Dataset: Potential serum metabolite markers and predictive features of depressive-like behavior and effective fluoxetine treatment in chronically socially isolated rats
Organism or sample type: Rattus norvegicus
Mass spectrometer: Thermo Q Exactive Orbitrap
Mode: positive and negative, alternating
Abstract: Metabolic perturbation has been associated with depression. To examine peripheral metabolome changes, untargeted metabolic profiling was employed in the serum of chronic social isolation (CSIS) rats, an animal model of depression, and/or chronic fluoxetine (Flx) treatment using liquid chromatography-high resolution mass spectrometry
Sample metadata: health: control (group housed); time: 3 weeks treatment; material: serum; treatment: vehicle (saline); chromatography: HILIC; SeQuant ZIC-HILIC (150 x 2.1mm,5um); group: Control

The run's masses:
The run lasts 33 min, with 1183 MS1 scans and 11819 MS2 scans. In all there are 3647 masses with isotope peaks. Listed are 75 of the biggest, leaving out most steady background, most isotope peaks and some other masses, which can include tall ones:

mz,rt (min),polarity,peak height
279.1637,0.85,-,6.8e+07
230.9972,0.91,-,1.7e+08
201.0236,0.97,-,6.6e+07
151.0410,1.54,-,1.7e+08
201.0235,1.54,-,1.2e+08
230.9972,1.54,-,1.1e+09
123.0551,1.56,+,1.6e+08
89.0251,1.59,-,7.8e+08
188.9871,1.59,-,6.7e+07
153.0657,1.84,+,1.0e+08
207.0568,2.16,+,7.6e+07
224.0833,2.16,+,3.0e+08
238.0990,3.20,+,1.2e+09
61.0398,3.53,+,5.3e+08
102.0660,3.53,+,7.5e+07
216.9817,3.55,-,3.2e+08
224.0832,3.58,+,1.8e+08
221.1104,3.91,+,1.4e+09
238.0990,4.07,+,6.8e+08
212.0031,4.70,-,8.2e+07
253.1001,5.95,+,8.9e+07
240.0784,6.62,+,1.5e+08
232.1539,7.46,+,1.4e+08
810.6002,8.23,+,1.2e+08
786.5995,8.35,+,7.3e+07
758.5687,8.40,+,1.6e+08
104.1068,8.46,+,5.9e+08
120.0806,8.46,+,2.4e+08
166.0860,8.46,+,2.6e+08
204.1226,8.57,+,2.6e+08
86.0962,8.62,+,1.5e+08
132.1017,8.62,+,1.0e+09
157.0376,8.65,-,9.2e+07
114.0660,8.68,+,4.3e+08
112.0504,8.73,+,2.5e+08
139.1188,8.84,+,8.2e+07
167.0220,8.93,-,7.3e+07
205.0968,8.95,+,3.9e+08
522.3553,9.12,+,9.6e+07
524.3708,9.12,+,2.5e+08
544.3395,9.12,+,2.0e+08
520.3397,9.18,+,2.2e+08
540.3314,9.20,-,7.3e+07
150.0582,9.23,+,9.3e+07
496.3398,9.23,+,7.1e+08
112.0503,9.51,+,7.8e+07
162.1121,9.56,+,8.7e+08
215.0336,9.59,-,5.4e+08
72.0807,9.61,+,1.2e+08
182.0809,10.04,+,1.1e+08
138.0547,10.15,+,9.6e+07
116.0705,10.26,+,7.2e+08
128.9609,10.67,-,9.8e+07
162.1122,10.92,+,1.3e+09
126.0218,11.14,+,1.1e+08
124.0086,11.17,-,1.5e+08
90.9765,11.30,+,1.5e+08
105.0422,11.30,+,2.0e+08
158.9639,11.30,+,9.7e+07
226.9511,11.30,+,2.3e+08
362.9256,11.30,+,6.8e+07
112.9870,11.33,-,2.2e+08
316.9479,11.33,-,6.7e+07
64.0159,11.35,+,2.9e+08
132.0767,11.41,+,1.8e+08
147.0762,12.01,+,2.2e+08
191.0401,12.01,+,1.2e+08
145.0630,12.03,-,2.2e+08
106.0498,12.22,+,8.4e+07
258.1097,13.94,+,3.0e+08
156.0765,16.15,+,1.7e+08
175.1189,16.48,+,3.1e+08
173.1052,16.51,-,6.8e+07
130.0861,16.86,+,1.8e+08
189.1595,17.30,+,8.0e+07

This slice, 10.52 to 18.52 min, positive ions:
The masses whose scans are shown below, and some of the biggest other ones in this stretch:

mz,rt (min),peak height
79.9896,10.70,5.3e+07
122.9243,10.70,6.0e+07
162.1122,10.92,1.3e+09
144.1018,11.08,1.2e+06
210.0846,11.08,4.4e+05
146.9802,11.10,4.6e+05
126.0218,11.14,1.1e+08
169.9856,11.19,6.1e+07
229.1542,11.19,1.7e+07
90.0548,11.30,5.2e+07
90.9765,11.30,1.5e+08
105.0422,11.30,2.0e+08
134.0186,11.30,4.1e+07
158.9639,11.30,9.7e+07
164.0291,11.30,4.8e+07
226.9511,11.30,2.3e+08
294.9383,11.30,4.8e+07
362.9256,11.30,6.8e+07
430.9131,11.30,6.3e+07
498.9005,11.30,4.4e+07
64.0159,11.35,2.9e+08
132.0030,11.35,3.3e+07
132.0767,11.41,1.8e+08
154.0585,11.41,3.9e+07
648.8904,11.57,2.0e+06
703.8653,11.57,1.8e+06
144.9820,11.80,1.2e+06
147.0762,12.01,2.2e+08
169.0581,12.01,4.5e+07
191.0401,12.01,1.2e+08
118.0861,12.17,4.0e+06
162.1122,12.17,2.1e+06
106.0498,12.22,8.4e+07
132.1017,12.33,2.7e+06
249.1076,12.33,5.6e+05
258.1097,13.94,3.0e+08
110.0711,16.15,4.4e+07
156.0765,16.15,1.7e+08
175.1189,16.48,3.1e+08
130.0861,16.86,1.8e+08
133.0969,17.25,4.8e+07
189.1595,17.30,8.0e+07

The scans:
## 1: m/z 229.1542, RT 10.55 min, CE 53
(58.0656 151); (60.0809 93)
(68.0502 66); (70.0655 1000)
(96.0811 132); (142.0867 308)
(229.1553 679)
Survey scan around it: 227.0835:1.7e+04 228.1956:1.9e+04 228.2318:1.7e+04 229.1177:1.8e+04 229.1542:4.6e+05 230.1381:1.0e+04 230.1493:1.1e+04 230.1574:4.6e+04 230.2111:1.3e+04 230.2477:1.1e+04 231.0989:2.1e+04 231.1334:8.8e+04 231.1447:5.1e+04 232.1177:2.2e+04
Ion formula C11H21N2O3+; adduct and structure open. Class: Carboxylic acids and derivatives.
Assigned peaks:
  58.0656 = C3H8N+ (loss of C8H13NO3)
  60.0809 = C3H10N+ (loss of C8H11NO3)
  68.0502 = C4H6N+ (loss of C7H15NO3)
  70.0655 = C4H8N+ (loss of C7H13NO3)
  96.0811 = C6H10N+ (loss of C5H11NO3)
  142.0867 = C7H12NO2+ (loss of C4H9NO)
  229.1553 = C11H21N2O3+ (precursor)

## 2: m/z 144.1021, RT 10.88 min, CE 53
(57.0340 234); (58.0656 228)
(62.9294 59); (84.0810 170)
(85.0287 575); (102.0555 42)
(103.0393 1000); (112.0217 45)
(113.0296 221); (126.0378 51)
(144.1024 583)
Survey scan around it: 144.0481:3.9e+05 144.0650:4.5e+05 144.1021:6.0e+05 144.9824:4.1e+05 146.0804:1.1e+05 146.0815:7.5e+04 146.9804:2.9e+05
Ion formula C7H14NO2+; adduct and structure open. The spectrum may be mixed.

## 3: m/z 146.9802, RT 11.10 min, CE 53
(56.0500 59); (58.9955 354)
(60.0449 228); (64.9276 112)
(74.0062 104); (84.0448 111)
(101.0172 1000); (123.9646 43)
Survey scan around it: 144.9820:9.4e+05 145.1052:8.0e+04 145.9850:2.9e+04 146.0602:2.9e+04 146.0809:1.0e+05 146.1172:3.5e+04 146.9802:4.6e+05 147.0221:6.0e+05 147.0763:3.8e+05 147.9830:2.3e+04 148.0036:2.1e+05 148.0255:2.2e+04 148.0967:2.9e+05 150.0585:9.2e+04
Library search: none. No formula scored well. The spectrum may be mixed.

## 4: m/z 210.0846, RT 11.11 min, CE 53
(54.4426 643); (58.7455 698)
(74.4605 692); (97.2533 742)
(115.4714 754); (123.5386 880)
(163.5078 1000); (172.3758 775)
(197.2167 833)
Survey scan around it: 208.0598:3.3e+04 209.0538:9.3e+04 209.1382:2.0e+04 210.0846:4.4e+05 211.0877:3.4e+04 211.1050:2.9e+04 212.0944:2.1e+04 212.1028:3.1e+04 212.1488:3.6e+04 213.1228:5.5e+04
Ion formula C7H13N3NaO3+; adduct and structure open. This ion alone may not settle the call. Much of the strong signal is not assigned to this ion.

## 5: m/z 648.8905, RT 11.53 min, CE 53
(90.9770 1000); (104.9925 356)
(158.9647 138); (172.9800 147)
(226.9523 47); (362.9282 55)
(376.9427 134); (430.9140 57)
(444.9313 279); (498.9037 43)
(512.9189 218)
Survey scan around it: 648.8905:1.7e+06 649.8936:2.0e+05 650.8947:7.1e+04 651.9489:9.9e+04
Reads as inorganic or metal-containing ion.

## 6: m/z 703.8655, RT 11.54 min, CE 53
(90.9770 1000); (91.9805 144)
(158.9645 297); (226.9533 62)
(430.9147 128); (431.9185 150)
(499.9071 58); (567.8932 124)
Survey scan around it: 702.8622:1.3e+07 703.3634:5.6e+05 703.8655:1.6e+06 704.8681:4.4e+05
Probably not a sample metabolite as such: salt cluster ion, C2H17NO17SNa15+.

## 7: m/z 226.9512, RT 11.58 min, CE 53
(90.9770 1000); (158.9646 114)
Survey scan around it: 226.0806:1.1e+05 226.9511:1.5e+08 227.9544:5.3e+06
Reads as salt cluster ion. This scan alone may not settle the call.

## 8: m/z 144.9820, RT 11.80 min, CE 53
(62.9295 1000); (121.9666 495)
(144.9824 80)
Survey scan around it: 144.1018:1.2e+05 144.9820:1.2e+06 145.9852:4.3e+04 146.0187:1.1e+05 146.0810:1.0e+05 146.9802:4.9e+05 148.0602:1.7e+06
Reads as inorganic or metal-containing ion.

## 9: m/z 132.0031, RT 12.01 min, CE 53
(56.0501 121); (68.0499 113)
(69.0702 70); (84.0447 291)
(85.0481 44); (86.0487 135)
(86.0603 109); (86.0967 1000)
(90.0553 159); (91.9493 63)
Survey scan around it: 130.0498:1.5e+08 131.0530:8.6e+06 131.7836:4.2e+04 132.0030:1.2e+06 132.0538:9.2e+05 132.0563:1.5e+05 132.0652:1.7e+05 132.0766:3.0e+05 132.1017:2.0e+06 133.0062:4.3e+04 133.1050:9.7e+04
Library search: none. No formula scored well. The spectrum may be mixed.

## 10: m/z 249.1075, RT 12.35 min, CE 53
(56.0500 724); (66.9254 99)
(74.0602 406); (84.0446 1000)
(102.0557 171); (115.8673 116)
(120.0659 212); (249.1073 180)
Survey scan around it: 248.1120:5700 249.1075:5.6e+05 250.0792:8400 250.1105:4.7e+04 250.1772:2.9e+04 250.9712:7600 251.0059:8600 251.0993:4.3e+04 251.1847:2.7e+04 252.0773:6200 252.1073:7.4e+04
C9H17N2O6+; most likely C9H16N2O6 as [M+H]+. No structure assigned. Class: Carboxylic acids and derivatives.
Assigned peaks:
  56.0500 = C3H6N+ (loss of C6H11NO6)
  74.0602 = C3H8NO+ (loss of C6H9NO5)
  84.0446 = C4H6NO+ (loss of C5H11NO5)
  102.0557 = C4H8NO2+ (loss of C5H9NO4)
  120.0659 = C4H10NO3+ (loss of C5H7NO3)
  249.1073 = C9H17N2O6+ (precursor)
Structure candidates for C9H16N2O6 [M+H]+, most likely first:
  gamma-glutamylthreonine, CC(O)C(NC(=O)CCC(N)C(=O)O)C(=O)O 0.10
  Glu-Thr, CC(O)C(NC(=O)C(N)CCC(=O)O)C(=O)O 0.08
  something else 0.82

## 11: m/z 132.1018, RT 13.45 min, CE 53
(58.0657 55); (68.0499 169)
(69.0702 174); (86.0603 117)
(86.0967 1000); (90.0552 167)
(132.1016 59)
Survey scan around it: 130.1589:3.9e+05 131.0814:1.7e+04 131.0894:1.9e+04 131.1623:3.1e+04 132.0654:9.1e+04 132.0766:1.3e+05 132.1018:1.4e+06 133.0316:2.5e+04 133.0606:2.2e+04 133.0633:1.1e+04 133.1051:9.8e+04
Tentatively Leucine, CC(C)CC(N)C(=O)O or a related isomer (C6H13NO2, [M+H]+). Class: Carboxylic acids and derivatives.
Assigned peaks:
  58.0657 = C3H8N+ (loss of C3H6O2)
  68.0499 = C4H6N+
  69.0702 = C5H9+ (loss of CH5NO2)
  86.0603 = C4H8NO+ (loss of C2H6O)
  86.0967 = C5H12N+ (loss of CH2O2)
  90.0552 = C3H8NO2+ (loss of C3H6)
  132.1016 = C6H14NO2+ (precursor)

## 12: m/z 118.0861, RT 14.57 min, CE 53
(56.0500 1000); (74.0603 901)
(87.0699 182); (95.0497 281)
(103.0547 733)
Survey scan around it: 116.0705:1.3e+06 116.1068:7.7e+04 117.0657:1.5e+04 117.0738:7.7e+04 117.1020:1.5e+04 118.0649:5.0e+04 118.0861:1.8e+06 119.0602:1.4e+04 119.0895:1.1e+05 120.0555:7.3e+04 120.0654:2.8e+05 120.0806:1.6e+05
Ion formula C5H12NO2+; adduct and structure open.
Assigned peaks:
  56.0500 = C3H6N+ (loss of C2H6O2)
  74.0603 = C3H8NO+ (loss of C2H4O)

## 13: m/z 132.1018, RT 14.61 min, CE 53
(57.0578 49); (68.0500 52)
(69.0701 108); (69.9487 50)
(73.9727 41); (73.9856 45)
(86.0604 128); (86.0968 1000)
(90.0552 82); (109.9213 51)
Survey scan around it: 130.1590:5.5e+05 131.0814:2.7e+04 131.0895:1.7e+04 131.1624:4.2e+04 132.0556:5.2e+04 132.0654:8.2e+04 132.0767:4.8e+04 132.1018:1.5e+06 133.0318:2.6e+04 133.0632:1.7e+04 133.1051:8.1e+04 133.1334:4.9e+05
Ion formula C6H14NO2+; adduct and structure open. Class: Carboxylic acids and derivatives.
Assigned peaks:
  68.0500 = C4H6N+
  69.0701 = C5H9+ (loss of CH5NO2)
  86.0604 = C4H8NO+ (loss of C2H6O)
  86.0968 = C5H12N+ (loss of CH2O2)
  90.0552 = C3H8NO2+ (loss of C3H6)

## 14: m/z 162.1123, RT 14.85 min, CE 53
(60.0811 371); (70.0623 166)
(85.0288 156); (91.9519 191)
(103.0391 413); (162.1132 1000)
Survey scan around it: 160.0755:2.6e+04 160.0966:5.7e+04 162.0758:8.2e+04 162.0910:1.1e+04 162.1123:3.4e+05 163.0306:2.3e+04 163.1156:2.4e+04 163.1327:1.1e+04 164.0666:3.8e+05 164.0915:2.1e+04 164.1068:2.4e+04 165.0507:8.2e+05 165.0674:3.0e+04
Ion formula C7H16NO3+; adduct and structure open.
Assigned peaks:
  60.0811 = C3H10N+ (loss of C4H6O3)
  85.0288 = C4H5O2+
  103.0391 = C4H7O3+ (loss of C3H9N)
  162.1132 = C7H16NO3+ (precursor)

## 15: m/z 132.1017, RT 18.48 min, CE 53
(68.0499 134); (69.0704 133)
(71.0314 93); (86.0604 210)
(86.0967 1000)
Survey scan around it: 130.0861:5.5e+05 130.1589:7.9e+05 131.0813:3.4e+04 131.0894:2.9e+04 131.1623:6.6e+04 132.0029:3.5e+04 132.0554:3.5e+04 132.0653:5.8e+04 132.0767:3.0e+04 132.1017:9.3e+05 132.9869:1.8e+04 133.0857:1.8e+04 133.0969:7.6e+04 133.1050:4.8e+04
C6H14NO2+; most likely C6H13NO2 as [M+H]+. No structure assigned. Class: Carboxylic acids and derivatives.
Assigned peaks:
  68.0499 = C4H6N+
  69.0704 = C5H9+ (loss of CH5NO2)
  86.0604 = C4H8NO+ (loss of C2H6O)
  86.0967 = C5H12N+ (loss of CH2O2)
Structure candidates for C6H13NO2 [M+H]+, most likely first:
  Leucine, CC(C)CC(N)C(=O)O 0.27
  Isoleucine, CCC(C)C(N)C(=O)O 0.07
  Norleucine, CCCCC(N)C(=O)O 0.03
  something else 0.63

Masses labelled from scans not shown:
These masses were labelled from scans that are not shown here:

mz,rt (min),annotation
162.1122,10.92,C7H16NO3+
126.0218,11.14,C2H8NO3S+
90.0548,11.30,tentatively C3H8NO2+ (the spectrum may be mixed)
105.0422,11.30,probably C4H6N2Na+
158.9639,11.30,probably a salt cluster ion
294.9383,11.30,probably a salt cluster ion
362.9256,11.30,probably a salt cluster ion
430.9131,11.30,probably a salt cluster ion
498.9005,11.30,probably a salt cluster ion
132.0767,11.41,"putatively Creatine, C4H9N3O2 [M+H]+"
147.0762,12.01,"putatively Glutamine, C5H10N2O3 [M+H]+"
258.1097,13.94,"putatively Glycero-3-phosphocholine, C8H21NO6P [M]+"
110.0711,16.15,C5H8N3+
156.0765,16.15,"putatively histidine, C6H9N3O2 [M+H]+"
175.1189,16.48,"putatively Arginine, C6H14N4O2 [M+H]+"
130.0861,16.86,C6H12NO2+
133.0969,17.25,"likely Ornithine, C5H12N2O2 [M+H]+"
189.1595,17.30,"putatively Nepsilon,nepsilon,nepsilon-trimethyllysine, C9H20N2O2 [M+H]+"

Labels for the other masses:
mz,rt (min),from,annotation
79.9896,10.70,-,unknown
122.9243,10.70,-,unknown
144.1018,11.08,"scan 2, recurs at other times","probably C7H14NO2+ (the spectrum may be mixed) (perhaps background, or a peak's tail)"
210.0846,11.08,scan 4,probably C7H13N3NaO3+ (the spectrum may be mixed)
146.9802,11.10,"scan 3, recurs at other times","unknown (perhaps background, or a peak's tail)"
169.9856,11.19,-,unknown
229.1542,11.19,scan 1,C11H21N2O3+
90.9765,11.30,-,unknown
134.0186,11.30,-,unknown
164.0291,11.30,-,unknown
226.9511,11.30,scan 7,probably a salt cluster ion
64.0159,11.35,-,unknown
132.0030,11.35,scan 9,unknown
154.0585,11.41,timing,probably [M+Na]+ of the molecule that gives 132.0767 (putatively Creatine)
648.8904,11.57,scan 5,probably an inorganic or metal-containing ion
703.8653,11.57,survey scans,probably an isotope peak of 702.8619
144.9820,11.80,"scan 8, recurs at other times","probably an inorganic or metal-containing ion (perhaps background, or a peak's tail)"
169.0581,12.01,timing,probably [M+Na]+ of the molecule that gives 147.0762 (putatively Glutamine)
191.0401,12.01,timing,probably [M+2Na-H]+ of the molecule that gives 147.0762 (putatively Glutamine)
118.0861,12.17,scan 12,C5H12NO2+
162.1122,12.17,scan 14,C7H16NO3+
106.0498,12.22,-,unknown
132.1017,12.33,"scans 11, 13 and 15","tentatively Leucine or an isomer, C6H13NO2 [M+H]+"
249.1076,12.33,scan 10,probably C9H16N2O6 [M+H]+

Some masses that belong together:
- At 11.41 min, 2 masses probably come from one molecule, putatively Creatine (C4H9N3O2): 132.0767 [M+H]+ and 154.0585 [M+Na]+.
- At 12.01 min, 3 masses probably come from one molecule, putatively Glutamine (C5H10N2O3): 147.0762 [M+H]+, 169.0581 [M+Na]+ and 191.0401 [M+2Na-H]+.